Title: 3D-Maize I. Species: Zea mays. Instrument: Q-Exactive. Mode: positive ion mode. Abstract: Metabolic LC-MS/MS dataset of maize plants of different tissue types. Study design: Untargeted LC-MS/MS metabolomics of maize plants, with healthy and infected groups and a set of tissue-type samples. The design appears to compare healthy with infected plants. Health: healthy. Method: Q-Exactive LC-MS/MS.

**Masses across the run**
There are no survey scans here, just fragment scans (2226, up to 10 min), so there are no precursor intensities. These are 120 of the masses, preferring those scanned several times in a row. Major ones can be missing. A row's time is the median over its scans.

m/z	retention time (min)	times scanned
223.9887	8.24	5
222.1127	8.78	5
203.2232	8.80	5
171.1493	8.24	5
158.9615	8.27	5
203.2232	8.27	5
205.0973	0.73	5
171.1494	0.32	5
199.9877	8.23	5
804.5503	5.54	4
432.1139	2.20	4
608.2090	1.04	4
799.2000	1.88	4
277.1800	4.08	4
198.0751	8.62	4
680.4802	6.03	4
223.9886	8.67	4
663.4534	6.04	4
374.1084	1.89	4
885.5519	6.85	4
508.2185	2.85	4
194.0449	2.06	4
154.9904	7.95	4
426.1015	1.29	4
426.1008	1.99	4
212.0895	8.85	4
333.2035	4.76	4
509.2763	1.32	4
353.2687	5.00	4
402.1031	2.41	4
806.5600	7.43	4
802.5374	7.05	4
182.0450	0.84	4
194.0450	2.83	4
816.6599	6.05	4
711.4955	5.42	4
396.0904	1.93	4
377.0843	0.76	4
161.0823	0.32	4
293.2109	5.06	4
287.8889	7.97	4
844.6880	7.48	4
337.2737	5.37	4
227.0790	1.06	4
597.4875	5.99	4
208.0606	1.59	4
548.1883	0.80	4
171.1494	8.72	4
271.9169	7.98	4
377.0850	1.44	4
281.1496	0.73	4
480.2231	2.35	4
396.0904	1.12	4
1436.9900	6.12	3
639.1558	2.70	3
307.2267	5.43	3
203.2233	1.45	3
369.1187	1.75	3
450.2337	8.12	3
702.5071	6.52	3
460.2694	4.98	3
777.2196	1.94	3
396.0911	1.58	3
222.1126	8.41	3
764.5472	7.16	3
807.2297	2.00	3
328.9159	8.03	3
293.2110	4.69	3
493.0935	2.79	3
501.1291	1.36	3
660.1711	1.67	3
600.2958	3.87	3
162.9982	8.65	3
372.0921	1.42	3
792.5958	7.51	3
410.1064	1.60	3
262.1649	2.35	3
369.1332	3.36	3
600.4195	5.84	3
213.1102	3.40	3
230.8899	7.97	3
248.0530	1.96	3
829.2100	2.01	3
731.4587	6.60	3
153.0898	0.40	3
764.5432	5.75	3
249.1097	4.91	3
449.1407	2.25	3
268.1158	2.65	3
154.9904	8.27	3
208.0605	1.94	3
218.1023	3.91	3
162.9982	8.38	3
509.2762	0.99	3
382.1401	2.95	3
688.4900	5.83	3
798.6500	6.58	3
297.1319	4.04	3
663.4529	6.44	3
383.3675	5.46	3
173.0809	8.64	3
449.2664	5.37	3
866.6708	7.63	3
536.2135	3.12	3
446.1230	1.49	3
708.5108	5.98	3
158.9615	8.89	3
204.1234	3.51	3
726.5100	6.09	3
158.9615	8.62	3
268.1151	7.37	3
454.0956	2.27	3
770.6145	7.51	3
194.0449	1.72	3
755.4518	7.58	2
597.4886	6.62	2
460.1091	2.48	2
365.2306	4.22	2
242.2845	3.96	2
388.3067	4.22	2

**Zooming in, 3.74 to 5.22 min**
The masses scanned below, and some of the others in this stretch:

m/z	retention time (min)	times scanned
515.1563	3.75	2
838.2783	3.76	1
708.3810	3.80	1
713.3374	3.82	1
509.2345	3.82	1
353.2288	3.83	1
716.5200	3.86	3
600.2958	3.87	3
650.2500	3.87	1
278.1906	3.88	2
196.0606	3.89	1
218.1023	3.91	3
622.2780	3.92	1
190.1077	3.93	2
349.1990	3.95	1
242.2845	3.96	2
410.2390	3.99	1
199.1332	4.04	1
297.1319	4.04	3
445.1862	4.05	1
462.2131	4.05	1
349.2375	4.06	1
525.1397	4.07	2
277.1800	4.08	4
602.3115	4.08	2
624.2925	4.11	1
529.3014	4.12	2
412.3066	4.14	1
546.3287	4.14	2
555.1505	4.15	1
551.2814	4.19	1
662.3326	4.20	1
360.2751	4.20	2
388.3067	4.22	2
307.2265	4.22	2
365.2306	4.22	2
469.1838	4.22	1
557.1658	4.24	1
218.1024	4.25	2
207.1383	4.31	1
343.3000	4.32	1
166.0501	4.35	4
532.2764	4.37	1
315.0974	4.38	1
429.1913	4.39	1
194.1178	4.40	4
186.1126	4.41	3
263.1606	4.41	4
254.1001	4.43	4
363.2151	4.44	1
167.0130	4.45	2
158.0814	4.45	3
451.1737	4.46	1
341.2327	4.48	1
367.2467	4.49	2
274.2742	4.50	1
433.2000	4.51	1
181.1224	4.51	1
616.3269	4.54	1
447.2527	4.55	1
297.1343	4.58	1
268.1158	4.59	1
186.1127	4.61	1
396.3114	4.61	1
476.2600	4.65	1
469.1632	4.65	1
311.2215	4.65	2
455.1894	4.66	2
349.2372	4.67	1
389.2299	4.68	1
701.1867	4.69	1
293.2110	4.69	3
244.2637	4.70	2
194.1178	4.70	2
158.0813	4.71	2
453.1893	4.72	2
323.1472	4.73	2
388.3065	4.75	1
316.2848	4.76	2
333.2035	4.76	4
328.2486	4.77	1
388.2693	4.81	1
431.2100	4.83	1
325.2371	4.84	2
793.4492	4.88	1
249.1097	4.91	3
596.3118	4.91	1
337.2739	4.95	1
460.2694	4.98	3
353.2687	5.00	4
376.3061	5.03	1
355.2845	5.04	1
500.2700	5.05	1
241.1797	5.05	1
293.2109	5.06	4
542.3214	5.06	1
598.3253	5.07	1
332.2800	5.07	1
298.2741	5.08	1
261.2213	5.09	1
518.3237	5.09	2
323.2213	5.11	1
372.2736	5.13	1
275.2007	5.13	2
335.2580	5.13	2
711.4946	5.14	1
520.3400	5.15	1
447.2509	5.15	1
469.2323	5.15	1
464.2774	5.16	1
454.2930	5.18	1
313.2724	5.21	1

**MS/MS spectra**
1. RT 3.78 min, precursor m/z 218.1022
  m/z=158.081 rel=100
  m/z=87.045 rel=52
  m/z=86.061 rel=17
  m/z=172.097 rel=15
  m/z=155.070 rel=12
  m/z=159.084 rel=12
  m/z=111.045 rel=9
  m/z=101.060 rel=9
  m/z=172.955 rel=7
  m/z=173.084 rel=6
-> C9H16NO5+; most likely C9H15NO5 as [M+H]+. No structure assigned.
Possible structures for C9H15NO5 [M+H]+ (probability):
- 0.11 2-[2-acetyloxyethyl(formyl)amino]ethyl acetate, CC(=O)OCCN(C=O)CCOC(C)=O
- 0.89 none of these
Peak formulas, by exact mass:
- 86.061: C4H8NO+
- 87.045: C4H7O2+
- 101.060: C5H9O2+
- 111.045: C6H7O2+
- 155.070: C8H11O3+ (CH5NO2 lost)
- 158.081: C7H12NO3+ (C2H4O2 lost)
- 172.097: C8H14NO3+ (CH2O2 lost)

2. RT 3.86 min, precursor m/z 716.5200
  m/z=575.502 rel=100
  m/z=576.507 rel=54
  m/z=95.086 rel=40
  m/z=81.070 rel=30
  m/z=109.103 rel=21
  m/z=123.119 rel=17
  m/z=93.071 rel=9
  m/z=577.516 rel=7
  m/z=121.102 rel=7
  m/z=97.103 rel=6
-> [M+H]+ of PE 34:2, C39H74NO8P (rule-based lipid annotation). Only the total of carbons and double bonds is known.
Peak formulas, by exact mass:
- 81.070: C6H9+
- 93.071: C7H9+
- 95.086: C7H11+
- 121.102: C9H13+

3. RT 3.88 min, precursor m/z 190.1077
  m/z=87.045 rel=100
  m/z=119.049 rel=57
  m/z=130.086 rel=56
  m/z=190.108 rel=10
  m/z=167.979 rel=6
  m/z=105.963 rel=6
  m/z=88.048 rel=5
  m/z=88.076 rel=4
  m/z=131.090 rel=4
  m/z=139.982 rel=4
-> Ion formula C8H16NO4+; adduct and structure open.
Peak formulas, by exact mass:
- 87.045: C4H7O2+
- 88.076: C4H10NO+
- 119.049: C8H7O+
- 130.086: C6H12NO2+ (C2H4O2 lost)
- 190.108: C8H16NO4+ precursor

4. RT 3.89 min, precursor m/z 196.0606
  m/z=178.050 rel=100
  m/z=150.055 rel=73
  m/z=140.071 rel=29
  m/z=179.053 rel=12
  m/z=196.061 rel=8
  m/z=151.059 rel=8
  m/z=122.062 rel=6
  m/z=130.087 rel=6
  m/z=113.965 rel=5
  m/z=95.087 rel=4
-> Tentatively 2-Hydroxy-7-methoxy-2H-1,4-benzoxazin-3(4H)-one, COc1ccc2c(c1)OC(O)C(=O)N2 (C9H9NO4, [M+H]+). This scan alone may not settle the call.
Possible structures for C9H9NO4 [M+H]+ (probability):
- 0.51 2-Hydroxy-7-methoxy-2H-1,4-benzoxazin-3(4H)-one, COc1ccc2c(c1)OC(O)C(=O)N2
- 0.49 none of these
Peak formulas, by exact mass:
- 140.071: C7H10NO2+ (C2O2 lost)
- 150.055: C8H8NO2+ (CH2O2 lost)
- 178.050: C9H8NO3+ (H2O lost)
- 196.061: C9H10NO4+ precursor

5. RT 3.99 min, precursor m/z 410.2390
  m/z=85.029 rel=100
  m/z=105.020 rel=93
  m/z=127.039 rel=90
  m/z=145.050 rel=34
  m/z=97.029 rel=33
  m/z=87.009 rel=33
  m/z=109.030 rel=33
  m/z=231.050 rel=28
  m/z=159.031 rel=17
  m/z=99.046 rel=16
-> Fragments with one fitting formula: 127.039 C6H7O3+, 97.029 C5H5O2+, 85.029 C4H5O2+.

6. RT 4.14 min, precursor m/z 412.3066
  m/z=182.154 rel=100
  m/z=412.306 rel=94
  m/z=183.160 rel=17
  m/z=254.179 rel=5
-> Not annotated.

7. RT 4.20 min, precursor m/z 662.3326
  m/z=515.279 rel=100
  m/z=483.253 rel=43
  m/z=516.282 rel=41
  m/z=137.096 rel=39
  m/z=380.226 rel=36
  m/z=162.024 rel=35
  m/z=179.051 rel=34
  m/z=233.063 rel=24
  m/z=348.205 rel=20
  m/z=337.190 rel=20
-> Best ion formula, uncertain: C30H52N3O11S+.
Peak formulas, by exact mass:
- 137.096: C9H13O+
- 162.024: C8H6N2S+•
- 179.051: C8H9N3S+•
- 337.190: C18H27NO5+•
- 348.205: C19H28N2O4+•
- 380.226: C21H34NO3S+
- 483.253: C24H39N2O6S+
- 515.279: C25H43N2O7S+

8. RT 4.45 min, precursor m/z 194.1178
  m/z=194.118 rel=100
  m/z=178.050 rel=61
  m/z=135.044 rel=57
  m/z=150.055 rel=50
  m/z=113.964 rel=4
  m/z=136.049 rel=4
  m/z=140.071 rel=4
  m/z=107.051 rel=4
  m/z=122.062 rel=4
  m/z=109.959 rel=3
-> C11H16NO2+; most likely C11H15NO2 as [M+H]+. No structure assigned. This scan alone may not settle the call.
Peak formulas, by exact mass:
- 135.044: C8H7O2+ (C3H9N lost)
- 140.071: C7H10NO2+ (C4H6 lost)
- 150.055: C8H8NO2+ (C3H8 lost)
- 194.118: C11H16NO2+ precursor

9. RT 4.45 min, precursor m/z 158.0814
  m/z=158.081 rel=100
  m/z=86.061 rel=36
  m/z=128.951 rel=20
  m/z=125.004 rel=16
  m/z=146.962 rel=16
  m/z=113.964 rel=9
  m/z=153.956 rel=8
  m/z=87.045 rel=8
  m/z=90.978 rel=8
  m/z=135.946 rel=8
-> Best ion formula, uncertain: C7H12NO3+. This ion alone may not settle the call.

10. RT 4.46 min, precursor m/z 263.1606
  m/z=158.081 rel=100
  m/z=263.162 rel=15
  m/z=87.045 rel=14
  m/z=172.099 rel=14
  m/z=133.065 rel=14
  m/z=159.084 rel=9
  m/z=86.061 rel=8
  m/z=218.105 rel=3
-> Best ion formula, uncertain: C11H23N2O5+. This scan alone may not settle the call.
Peak formulas, by exact mass:
- 87.045: C4H7O2+
- 133.065: C9H9O+
- 158.081: C7H12NO3+
- 172.099: C11H12N2+•
- 263.162: C11H23N2O5+ precursor

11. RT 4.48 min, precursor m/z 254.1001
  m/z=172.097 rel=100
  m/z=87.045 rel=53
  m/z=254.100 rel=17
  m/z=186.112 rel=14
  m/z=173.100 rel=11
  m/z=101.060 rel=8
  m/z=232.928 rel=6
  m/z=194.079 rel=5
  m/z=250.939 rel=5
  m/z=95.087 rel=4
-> Tentatively 2-[acetyl(2-acetyloxyethyl)amino]ethyl acetate, CC(=O)OCCN(CCOC(C)=O)C(C)=O (C10H17NO5, [M+Na]+).
Possible structures for C10H17NO5 [M+Na]+ (probability):
- 0.64 2-[acetyl(2-acetyloxyethyl)amino]ethyl acetate, CC(=O)OCCN(CCOC(C)=O)C(C)=O
- 0.36 none of these
Peak formulas, by exact mass:
- 87.045: C4H7O2+
- 101.060: C5H9O2+
- 172.097: C8H14NO3+ (C2H3NaO2 lost)
- 186.112: C9H16NO3+ (CHNaO2 lost)
- 194.079: C8H13NNaO3+ (C2H4O2 lost)
- 254.100: C10H17NNaO5+ precursor

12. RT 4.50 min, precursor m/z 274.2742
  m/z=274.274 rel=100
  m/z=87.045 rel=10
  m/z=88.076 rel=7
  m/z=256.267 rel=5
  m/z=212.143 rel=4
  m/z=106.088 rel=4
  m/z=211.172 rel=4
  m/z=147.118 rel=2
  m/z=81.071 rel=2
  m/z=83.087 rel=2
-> Ion formula C16H36NO2+; adduct and structure open.

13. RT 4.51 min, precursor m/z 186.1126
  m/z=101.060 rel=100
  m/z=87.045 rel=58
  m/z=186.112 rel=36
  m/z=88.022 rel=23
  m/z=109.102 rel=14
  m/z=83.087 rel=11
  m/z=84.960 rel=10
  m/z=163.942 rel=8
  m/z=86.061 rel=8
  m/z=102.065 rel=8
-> Best ion formula, uncertain: C9H16NO3+.
Peak formulas, by exact mass:
- 86.061: C4H8NO+
- 87.045: C4H7O2+ (C5H9NO lost)
- 101.060: C5H9O2+ (C4H7NO lost)
- 109.102: C8H13+ (CH3NO3 lost)
- 186.112: C9H16NO3+ precursor

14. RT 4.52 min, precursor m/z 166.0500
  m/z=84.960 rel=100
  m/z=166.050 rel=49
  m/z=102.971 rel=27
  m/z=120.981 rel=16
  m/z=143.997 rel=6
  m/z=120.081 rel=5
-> Reads as calcium adduct ion (CaC2H12N3O3+).

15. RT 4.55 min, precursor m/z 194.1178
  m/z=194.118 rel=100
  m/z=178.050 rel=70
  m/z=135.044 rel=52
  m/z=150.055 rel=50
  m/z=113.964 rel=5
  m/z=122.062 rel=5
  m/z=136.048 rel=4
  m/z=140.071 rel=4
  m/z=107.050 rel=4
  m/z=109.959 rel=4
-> Ion formula C11H16NO2+; adduct and structure open.
Peak formulas, by exact mass:
- 107.050: C7H7O+ (C4H9NO lost)
- 135.044: C8H7O2+ (C3H9N lost)
- 140.071: C7H10NO2+ (C4H6 lost)
- 150.055: C8H8NO2+ (C3H8 lost)
- 194.118: C11H16NO2+ precursor

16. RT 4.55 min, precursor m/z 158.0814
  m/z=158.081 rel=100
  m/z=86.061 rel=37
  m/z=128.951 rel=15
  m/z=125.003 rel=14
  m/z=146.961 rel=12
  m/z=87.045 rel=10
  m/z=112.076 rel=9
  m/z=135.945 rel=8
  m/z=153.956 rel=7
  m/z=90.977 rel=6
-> Ion formula C7H12NO3+; adduct and structure open. This ion alone may not settle the call.

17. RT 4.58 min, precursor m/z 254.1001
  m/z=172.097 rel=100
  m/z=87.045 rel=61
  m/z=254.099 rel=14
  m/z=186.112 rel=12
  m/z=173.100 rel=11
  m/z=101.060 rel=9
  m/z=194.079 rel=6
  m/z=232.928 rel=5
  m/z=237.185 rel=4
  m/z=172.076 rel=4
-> Tentatively 2-[acetyl(2-acetyloxyethyl)amino]ethyl acetate, CC(=O)OCCN(CCOC(C)=O)C(C)=O (C10H17NO5, [M+Na]+). Class: Carboxylic acids and derivatives.
Possible structures for C10H17NO5 [M+Na]+ (probability):
- 0.64 2-[acetyl(2-acetyloxyethyl)amino]ethyl acetate, CC(=O)OCCN(CCOC(C)=O)C(C)=O
- 0.36 none of these
Peak formulas, by exact mass:
- 87.045: C4H7O2+
- 101.060: C5H9O2+
- 172.097: C8H14NO3+ (C2H3NaO2 lost)
- 186.112: C9H16NO3+ (CHNaO2 lost)
- 194.079: C8H13NNaO3+ (C2H4O2 lost)
- 254.099: C10H17NNaO5+ precursor

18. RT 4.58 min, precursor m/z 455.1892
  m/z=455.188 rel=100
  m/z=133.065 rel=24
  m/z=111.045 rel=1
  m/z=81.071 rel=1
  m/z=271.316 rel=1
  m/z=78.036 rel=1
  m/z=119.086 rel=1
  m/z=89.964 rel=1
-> Tentatively 1,4,7,14,17,20-hexaoxacyclohexacosane-8,13,21,26-tetrone, O=C1CCCCC(=O)OCCOCCOC(=O)CCCCC(=O)OCCOCCO1 (C20H32O10, [M+Na]+). This ion alone may not settle the call.
Peak formulas, by exact mass:
- 111.045: C6H7O2+
- 133.065: C9H9O+
- 455.188: C20H32NaO10+ precursor

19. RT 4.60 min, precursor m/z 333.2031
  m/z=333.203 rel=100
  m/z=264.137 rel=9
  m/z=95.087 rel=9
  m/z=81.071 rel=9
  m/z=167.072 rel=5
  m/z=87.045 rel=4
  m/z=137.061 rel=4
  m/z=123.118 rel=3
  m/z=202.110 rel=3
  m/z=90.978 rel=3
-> Best ion formula, uncertain: C18H30NaO4+. This scan alone may not settle the call.

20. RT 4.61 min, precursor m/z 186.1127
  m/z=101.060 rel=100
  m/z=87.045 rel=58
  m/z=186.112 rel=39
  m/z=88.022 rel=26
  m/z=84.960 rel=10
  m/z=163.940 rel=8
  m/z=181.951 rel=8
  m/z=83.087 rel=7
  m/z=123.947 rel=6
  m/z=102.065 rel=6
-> Best ion formula, uncertain: C9H16NO3+.
Peak formulas, by exact mass:
- 87.045: C4H7O2+ (C5H9NO lost)
- 101.060: C5H9O2+ (C4H7NO lost)
- 186.112: C9H16NO3+ precursor

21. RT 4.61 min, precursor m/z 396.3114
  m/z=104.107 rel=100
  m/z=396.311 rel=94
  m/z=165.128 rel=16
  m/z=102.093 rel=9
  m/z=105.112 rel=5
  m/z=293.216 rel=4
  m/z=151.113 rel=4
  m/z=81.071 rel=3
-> Best ion formula, uncertain: C23H42NO4+.
Peak formulas, by exact mass:
- 104.107: C5H14NO+
- 165.128: C11H17O+
- 396.311: C23H42NO4+ precursor

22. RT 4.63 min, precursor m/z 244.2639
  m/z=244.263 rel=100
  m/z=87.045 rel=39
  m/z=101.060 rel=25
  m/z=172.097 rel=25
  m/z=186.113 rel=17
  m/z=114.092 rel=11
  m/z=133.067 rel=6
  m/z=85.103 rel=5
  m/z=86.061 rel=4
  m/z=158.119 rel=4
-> No annotation.

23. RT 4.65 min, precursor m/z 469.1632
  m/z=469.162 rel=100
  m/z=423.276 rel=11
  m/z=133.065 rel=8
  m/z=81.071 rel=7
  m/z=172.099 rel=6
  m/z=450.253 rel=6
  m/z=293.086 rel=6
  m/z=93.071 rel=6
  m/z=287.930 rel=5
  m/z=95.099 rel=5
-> Best ion formula, uncertain: C24H30KO7+. This ion alone may not settle the call.

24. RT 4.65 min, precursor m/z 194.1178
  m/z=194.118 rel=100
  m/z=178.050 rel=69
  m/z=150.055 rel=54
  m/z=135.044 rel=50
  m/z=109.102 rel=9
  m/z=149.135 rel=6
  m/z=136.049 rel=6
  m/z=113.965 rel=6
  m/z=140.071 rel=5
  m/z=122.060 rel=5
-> Ion formula C11H16NO2+; adduct and structure open.
Peak formulas, by exact mass:
- 109.102: C8H13+ (C3H3NO2 lost)
- 122.060: C7H8NO+ (C4H8O lost)
- 135.044: C8H7O2+ (C3H9N lost)
- 140.071: C7H10NO2+ (C4H6 lost)
- 150.055: C8H8NO2+ (C3H8 lost)
- 194.118: C11H16NO2+ precursor

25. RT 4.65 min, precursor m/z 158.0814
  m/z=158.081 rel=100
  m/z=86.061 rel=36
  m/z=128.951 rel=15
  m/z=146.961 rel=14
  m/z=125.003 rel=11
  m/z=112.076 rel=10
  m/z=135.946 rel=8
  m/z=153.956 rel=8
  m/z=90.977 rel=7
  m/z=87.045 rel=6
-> Reads as inorganic or metal-containing ion. This scan alone may not settle the call.

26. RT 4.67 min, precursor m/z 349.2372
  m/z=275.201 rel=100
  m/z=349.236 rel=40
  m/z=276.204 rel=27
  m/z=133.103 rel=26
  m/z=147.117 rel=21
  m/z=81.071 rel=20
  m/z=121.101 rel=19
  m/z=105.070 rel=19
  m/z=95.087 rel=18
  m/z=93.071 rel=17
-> Ion formula C21H33O4+; adduct and structure open. This scan alone may not settle the call.

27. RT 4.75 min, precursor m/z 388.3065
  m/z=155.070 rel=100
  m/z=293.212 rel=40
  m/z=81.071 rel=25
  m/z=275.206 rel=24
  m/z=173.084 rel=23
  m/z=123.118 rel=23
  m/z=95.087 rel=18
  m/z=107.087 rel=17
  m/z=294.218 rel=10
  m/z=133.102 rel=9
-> Best ion formula, uncertain: C21H42NO5+.
Peak formulas, by exact mass:
- 107.087: C8H11+
- 133.102: C10H13+
- 155.070: C8H11O3+
- 293.212: C18H29O3+

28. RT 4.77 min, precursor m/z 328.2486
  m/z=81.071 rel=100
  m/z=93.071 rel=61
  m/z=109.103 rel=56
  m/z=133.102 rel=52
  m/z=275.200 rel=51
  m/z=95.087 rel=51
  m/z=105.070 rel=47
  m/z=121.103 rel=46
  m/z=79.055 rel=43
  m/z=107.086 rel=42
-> Ion formula C18H34NO4+; adduct and structure open. This scan alone may not settle the call.

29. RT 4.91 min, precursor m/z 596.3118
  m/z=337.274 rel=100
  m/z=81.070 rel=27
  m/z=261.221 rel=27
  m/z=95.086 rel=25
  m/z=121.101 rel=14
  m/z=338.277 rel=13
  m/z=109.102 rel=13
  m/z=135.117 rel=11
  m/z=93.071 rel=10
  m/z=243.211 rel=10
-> Tentatively the lipid SQMG 18:3 (C27H46O11S, [M+NH4]+).
Peak formulas, by exact mass:
- 81.070: C6H9+
- 95.086: C7H11+
- 109.102: C8H13+
- 121.101: C9H13+
- 135.117: C10H15+
- 243.211: C18H27+
- 261.221: C18H29O+
- 337.274: C21H37O3+

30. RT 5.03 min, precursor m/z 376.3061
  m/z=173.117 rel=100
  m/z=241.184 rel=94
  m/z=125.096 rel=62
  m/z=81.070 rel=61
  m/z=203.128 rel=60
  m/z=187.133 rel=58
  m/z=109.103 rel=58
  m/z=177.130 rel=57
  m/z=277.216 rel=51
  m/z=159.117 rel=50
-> C20H42NO5+; most likely C20H38O5 as [M+NH4]+. No structure assigned.

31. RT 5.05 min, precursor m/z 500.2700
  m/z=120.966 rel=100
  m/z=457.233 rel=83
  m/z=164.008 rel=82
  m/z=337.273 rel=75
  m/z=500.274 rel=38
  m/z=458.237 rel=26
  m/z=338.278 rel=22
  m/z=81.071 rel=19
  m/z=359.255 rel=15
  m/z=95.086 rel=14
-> Best ion formula, uncertain: C21H42NO12+. The call may need more than this one scan. Much of the strong signal is not assigned to this ion.

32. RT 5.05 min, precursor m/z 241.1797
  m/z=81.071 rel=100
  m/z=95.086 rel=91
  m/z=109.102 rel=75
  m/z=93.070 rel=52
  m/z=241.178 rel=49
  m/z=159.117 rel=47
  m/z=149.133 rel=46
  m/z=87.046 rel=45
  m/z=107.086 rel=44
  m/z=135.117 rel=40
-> Ion formula C14H25O3+; adduct and structure open.
Peak formulas, by exact mass:
- 81.071: C6H9+
- 93.070: C7H9+
- 95.086: C7H11+
- 107.086: C8H11+
- 109.102: C8H13+
- 135.117: C10H15+
- 149.133: C11H17+ (C3H8O3 lost)
- 159.117: C12H15+
- 241.178: C14H25O3+ precursor

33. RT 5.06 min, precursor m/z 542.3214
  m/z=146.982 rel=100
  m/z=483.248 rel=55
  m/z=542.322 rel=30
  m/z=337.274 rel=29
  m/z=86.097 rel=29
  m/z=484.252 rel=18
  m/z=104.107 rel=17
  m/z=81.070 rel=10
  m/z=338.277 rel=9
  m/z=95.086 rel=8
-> C26H50NNaO7P+; most likely C26H50NO7P as [M+Na]+. No structure assigned.
Peak formulas, by exact mass:
- 81.070: C6H9+
- 86.097: C5H12N+
- 95.086: C7H11+
- 104.107: C5H14NO+
- 146.982: C2H5NaO4P+
- 483.248: C23H41NaO7P+ (C3H9N lost)
- 542.322: C26H50NNaO7P+ precursor

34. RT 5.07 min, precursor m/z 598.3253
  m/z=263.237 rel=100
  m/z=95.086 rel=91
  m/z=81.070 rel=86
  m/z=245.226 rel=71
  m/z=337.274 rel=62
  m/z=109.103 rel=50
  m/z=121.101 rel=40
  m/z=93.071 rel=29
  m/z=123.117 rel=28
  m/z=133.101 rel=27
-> Tentatively the lipid SQMG 18:2 (C27H48O11S, [M+NH4]+).
Peak formulas, by exact mass:
- 81.070: C6H9+
- 93.071: C7H9+
- 95.086: C7H11+
- 121.101: C9H13+
- 123.117: C9H15+
- 133.101: C10H13+
- 245.226: C18H29+
- 263.237: C18H31O+
- 337.274: C21H37O3+

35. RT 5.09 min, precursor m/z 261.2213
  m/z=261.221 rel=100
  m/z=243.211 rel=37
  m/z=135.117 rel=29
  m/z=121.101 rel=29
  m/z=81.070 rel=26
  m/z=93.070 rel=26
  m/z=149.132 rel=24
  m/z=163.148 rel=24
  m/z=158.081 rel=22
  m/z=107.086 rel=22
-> Ion formula C18H29O+; adduct and structure open.
Peak formulas, by exact mass:
- 81.070: C6H9+
- 93.070: C7H9+
- 107.086: C8H11+
- 121.101: C9H13+
- 135.117: C10H15+
- 149.132: C11H17+
- 163.148: C12H19+ (C6H10O lost)
- 243.211: C18H27+ (H2O lost)
- 261.221: C18H29O+ precursor

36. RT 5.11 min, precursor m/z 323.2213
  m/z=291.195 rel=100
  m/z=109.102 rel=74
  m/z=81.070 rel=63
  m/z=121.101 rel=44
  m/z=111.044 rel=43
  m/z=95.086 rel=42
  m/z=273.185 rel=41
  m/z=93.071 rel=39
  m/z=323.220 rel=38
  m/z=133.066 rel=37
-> Ion formula C19H31O4+; adduct and structure open.
Peak formulas, by exact mass:
- 81.070: C6H9+
- 93.071: C7H9+
- 95.086: C7H11+
- 109.102: C8H13+
- 111.044: C6H7O2+
- 121.101: C9H13+
- 273.185: C18H25O2+
- 291.195: C18H27O3+ (CH4O lost)
- 323.220: C19H31O4+ precursor

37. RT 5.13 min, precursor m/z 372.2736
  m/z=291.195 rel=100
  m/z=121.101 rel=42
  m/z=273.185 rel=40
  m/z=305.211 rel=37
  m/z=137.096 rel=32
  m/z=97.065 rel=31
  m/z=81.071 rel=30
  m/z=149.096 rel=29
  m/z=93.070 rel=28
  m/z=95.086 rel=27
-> C20H38NO5+; most likely C20H34O5 as [M+NH4]+. No structure assigned.
Peak formulas, by exact mass:
- 81.071: C6H9+
- 93.070: C7H9+
- 95.086: C7H11+
- 97.065: C6H9O+
- 121.101: C9H13+
- 137.096: C9H13O+
- 149.096: C10H13O+
- 273.185: C18H25O2+
- 291.195: C18H27O3+
- 305.211: C19H29O3+

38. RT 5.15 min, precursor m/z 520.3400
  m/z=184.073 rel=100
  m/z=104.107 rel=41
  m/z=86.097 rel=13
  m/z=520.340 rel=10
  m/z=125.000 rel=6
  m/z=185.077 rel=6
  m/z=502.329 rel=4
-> LPC 18:2, C26H50NO7P, [M+H]+; lysophosphatidylcholine by its class-specific fragments. The chain is known only by its carbons and double bonds.
Peak formulas, by exact mass:
- 86.097: C5H12N+
- 104.107: C5H14NO+
- 125.000: C2H6O4P+
- 184.073: C5H15NO4P+
- 520.340: C26H51NO7P+ precursor

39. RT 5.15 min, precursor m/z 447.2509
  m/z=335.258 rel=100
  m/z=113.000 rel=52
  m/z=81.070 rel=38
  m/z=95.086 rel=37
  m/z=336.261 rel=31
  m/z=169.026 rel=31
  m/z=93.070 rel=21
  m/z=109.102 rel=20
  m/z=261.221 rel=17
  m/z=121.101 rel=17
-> C22H40O7P+; most likely C22H39O7P as [M+H]+. No structure assigned.
Possible structures for C22H39O7P [M+H]+ (probability):
- 0.11 CCC=CCC=CCC=CCCCCCCCC(=O)OCC(O)COP(=O)(O)OC (in silico)
- 0.04 CCC=CCC=CCC=CCCCCCCCC(=O)OC(CO)COP(=O)(O)OC (in silico)
- 0.85 none of these
Peak formulas, by exact mass:
- 81.070: C6H9+
- 93.070: C7H9+
- 95.086: C7H11+
- 109.102: C8H13+
- 113.000: CH6O4P+
- 121.101: C9H13+
- 169.026: C4H10O5P+
- 261.221: C18H29O+
- 335.258: C21H35O3+

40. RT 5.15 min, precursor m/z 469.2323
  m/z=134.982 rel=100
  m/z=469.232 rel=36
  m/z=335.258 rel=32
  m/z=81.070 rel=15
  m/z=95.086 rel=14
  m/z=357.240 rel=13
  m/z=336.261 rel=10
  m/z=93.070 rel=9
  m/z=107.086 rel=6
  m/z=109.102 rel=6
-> Comes out with scan 39, and together they fit one molecule, C22H39O7P, as [M+H]+ there and [M+Na]+ here. That would make the ion C22H39NaO7P+.
Peak formulas, by exact mass:
- 81.070: C6H9+
- 93.070: C7H9+
- 95.086: C7H11+
- 107.086: C8H11+
- 109.102: C8H13+
- 134.982: CH5NaO4P+
- 469.232: C22H39NaO7P+ precursor

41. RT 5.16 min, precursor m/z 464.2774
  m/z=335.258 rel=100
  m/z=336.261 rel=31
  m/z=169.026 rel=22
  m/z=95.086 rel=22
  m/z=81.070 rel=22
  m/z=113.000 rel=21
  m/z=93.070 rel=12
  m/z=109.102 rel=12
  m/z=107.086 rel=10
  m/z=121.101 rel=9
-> Comes out with scan 39, and the two masses fit one molecule, C22H39O7P, as [M+H]+ there and [M+NH4]+ here. The ion is then C22H43NO7P+.
Possible structures for C22H39O7P [M+NH4]+ (probability):
- 0.16 CCC=CCC=CCC=CCCCCCCCC(=O)OCC(O)COP(=O)(O)OC (in silico)
- 0.03 CCC=CCC=CCC=CCCCCCCCC(=O)OC(CO)COP(=O)(O)OC (in silico)
- 0.81 none of these
Peak formulas, by exact mass:
- 81.070: C6H9+
- 93.070: C7H9+
- 95.086: C7H11+
- 107.086: C8H11+
- 109.102: C8H13+
- 113.000: CH6O4P+
- 121.101: C9H13+
- 169.026: C4H10O5P+
- 335.258: C21H35O3+

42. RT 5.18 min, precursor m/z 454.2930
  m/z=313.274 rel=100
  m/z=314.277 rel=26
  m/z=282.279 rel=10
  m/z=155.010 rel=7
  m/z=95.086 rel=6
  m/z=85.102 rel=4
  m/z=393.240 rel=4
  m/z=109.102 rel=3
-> Level 3: LPE 16:0 | C21H44NO7P | [M+H]+. The spectrum gives chain length, not branching or attachment site.
Peak formulas, by exact mass:
- 85.102: C6H13+
- 95.086: C7H11+
- 155.010: C3H8O5P+
- 282.279: C18H36NO+
- 313.274: C19H37O3+
- 393.240: C19H38O6P+ (C2H7NO lost)

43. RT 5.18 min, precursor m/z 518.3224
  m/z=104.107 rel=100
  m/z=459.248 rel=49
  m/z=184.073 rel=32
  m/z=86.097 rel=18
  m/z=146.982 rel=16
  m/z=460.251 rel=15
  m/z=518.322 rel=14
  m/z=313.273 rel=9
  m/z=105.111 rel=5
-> C24H50NO7P, seen as [M+Na]+: LPC 16:0.
Peak formulas, by exact mass:
- 86.097: C5H12N+
- 104.107: C5H14NO+
- 146.982: C2H5NaO4P+
- 313.273: C19H37O3+
- 459.248: C21H41NaO7P+ (C3H9N lost)
- 518.322: C24H50NNaO7P+ precursor

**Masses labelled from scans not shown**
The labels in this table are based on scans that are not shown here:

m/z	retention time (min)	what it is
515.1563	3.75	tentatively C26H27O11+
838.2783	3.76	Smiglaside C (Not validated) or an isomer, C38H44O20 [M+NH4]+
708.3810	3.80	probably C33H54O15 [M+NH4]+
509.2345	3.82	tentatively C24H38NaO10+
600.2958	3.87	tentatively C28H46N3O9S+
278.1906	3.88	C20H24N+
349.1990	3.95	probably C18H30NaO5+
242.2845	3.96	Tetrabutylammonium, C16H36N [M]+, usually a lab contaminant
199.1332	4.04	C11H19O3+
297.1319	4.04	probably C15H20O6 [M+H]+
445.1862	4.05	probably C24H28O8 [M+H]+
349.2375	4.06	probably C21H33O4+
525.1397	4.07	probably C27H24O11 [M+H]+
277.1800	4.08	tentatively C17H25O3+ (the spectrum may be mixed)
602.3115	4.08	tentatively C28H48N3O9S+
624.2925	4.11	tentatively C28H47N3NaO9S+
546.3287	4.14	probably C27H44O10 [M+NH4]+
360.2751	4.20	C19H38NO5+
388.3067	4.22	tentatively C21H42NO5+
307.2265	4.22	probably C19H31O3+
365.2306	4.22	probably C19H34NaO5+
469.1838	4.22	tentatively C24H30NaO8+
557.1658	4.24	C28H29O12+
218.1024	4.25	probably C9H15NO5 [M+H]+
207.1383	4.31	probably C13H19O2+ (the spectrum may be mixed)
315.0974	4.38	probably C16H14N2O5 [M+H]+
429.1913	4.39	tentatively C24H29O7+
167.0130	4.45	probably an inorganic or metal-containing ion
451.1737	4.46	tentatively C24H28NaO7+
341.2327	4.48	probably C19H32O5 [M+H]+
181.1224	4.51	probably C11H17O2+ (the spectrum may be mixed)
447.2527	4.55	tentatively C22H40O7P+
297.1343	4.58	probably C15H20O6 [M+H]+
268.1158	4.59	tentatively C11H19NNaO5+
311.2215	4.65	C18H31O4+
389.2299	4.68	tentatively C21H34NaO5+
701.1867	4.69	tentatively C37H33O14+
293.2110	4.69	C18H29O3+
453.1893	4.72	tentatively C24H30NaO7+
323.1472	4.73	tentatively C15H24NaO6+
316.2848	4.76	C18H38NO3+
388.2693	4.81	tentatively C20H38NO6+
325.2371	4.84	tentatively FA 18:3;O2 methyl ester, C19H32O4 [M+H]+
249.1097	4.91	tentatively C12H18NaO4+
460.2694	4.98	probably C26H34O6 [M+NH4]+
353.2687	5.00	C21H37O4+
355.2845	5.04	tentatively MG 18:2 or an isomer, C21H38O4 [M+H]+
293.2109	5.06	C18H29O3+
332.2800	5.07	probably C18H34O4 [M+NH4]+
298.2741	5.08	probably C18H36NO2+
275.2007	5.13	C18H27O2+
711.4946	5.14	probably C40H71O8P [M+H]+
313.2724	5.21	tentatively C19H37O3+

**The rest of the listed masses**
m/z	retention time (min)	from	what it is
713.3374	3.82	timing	probably [M+Na]+ of the molecule that gives 708.3810 (C33H54O15)
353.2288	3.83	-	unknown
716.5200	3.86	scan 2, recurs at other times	PE 34:2, C39H74NO8P [M+H]+ (perhaps background, or a peak's tail)
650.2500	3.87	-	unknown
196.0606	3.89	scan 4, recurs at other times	tentatively 2-Hydroxy-7-methoxy-2H-1,4-benzoxazin-3(4H)-one, C9H9NO4 [M+H]+ (perhaps background, or a peak's tail)
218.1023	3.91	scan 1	probably C9H15NO5 [M+H]+
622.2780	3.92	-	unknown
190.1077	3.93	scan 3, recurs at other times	C8H16NO4+ (perhaps background, or a peak's tail)
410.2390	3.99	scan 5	unknown
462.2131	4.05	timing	probably [M+NH4]+ of the molecule that gives 445.1862 (C24H28O8)
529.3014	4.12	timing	probably [M+H]+ of the molecule that gives 546.3287 (C27H44O10)
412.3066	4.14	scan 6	unknown
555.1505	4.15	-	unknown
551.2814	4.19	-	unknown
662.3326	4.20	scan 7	tentatively C30H52N3O11S+
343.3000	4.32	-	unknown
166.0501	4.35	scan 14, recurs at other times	probably a calcium adduct ion (perhaps background, or a peak's tail)
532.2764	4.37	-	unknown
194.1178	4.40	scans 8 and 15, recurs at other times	probably C11H15NO2 [M+H]+ (perhaps background, or a peak's tail)
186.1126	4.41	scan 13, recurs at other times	tentatively C9H16NO3+ (perhaps background, or a peak's tail)
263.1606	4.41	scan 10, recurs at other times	tentatively C11H23N2O5+ (perhaps background, or a peak's tail)
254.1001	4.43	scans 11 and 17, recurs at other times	tentatively 2-[acetyl(2-acetyloxyethyl)amino]ethyl acetate, C10H17NO5 [M+Na]+, usually a lab contaminant (perhaps background, or a peak's tail)
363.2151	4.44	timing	probably [M+Na]+ of the molecule that gives 341.2327 (C19H32O5)
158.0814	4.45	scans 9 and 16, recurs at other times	tentatively C7H12NO3+ (perhaps background, or a peak's tail)
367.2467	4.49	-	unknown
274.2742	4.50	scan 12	probably C16H36NO2+
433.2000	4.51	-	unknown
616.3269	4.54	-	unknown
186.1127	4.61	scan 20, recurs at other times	tentatively C9H16NO3+ (perhaps background, or a peak's tail)
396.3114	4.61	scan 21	tentatively C23H42NO4+
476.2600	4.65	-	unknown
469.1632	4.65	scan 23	tentatively C24H30KO7+
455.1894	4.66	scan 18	tentatively 1,4,7,14,17,20-hexaoxacyclohexacosane-8,13,21,26-tetrone, C20H32O10 [M+Na]+, usually a lab contaminant
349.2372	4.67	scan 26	probably C21H33O4+
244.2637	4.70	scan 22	unknown
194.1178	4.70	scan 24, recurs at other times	C11H16NO2+ (perhaps background, or a peak's tail)
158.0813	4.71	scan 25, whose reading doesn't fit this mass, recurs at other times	unknown (perhaps background, or a peak's tail)
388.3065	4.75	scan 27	tentatively C21H42NO5+
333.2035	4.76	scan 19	tentatively C18H30NaO4+
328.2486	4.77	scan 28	probably C18H34NO4+
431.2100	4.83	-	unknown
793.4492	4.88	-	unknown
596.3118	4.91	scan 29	tentatively SQMG 18:3, C27H46O11S [M+NH4]+
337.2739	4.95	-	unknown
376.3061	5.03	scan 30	probably C20H38O5 [M+NH4]+
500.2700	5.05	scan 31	tentatively C21H42NO12+ (the spectrum may be mixed)
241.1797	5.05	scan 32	C14H25O3+
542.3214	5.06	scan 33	probably C26H50NO7P [M+Na]+
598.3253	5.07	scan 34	tentatively SQMG 18:2, C27H48O11S [M+NH4]+
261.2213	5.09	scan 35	C18H29O+
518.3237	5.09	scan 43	putatively LPC 16:0, C24H50NO7P [M+Na]+
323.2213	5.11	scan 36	C19H31O4+
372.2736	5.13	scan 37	probably C20H34O5 [M+NH4]+
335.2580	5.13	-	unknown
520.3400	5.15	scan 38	LPC 18:2, C26H50NO7P [M+H]+
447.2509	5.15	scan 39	probably C22H39O7P [M+H]+
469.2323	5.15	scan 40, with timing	probably [M+Na]+ of the molecule that gives 447.2509 (C22H39O7P)
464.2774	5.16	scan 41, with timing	probably [M+NH4]+ of the molecule that gives 447.2509 (C22H39O7P)
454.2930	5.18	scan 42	LPE 16:0, C21H44NO7P [M+H]+

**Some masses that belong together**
- At 3.80 min, 2 masses probably come from one molecule, C33H54O15: 708.3810 [M+NH4]+ and 713.3374 [M+Na]+.
- At 4.05 min, 2 masses probably come from one molecule, C24H28O8: 445.1862 [M+H]+ and 462.2131 [M+NH4]+.
- At 4.14 min, 2 masses probably come from one molecule, C27H44O10: 546.3287 [M+NH4]+ and 529.3014 [M+H]+.
- At 4.48 min, 2 masses probably come from one molecule, C19H32O5: 341.2327 [M+H]+ and 363.2151 [M+Na]+.
- At 5.15 min, 3 masses probably come from one molecule, C22H39O7P: 447.2509 [M+H]+, 469.2323 [M+Na]+ and 464.2774 [M+NH4]+.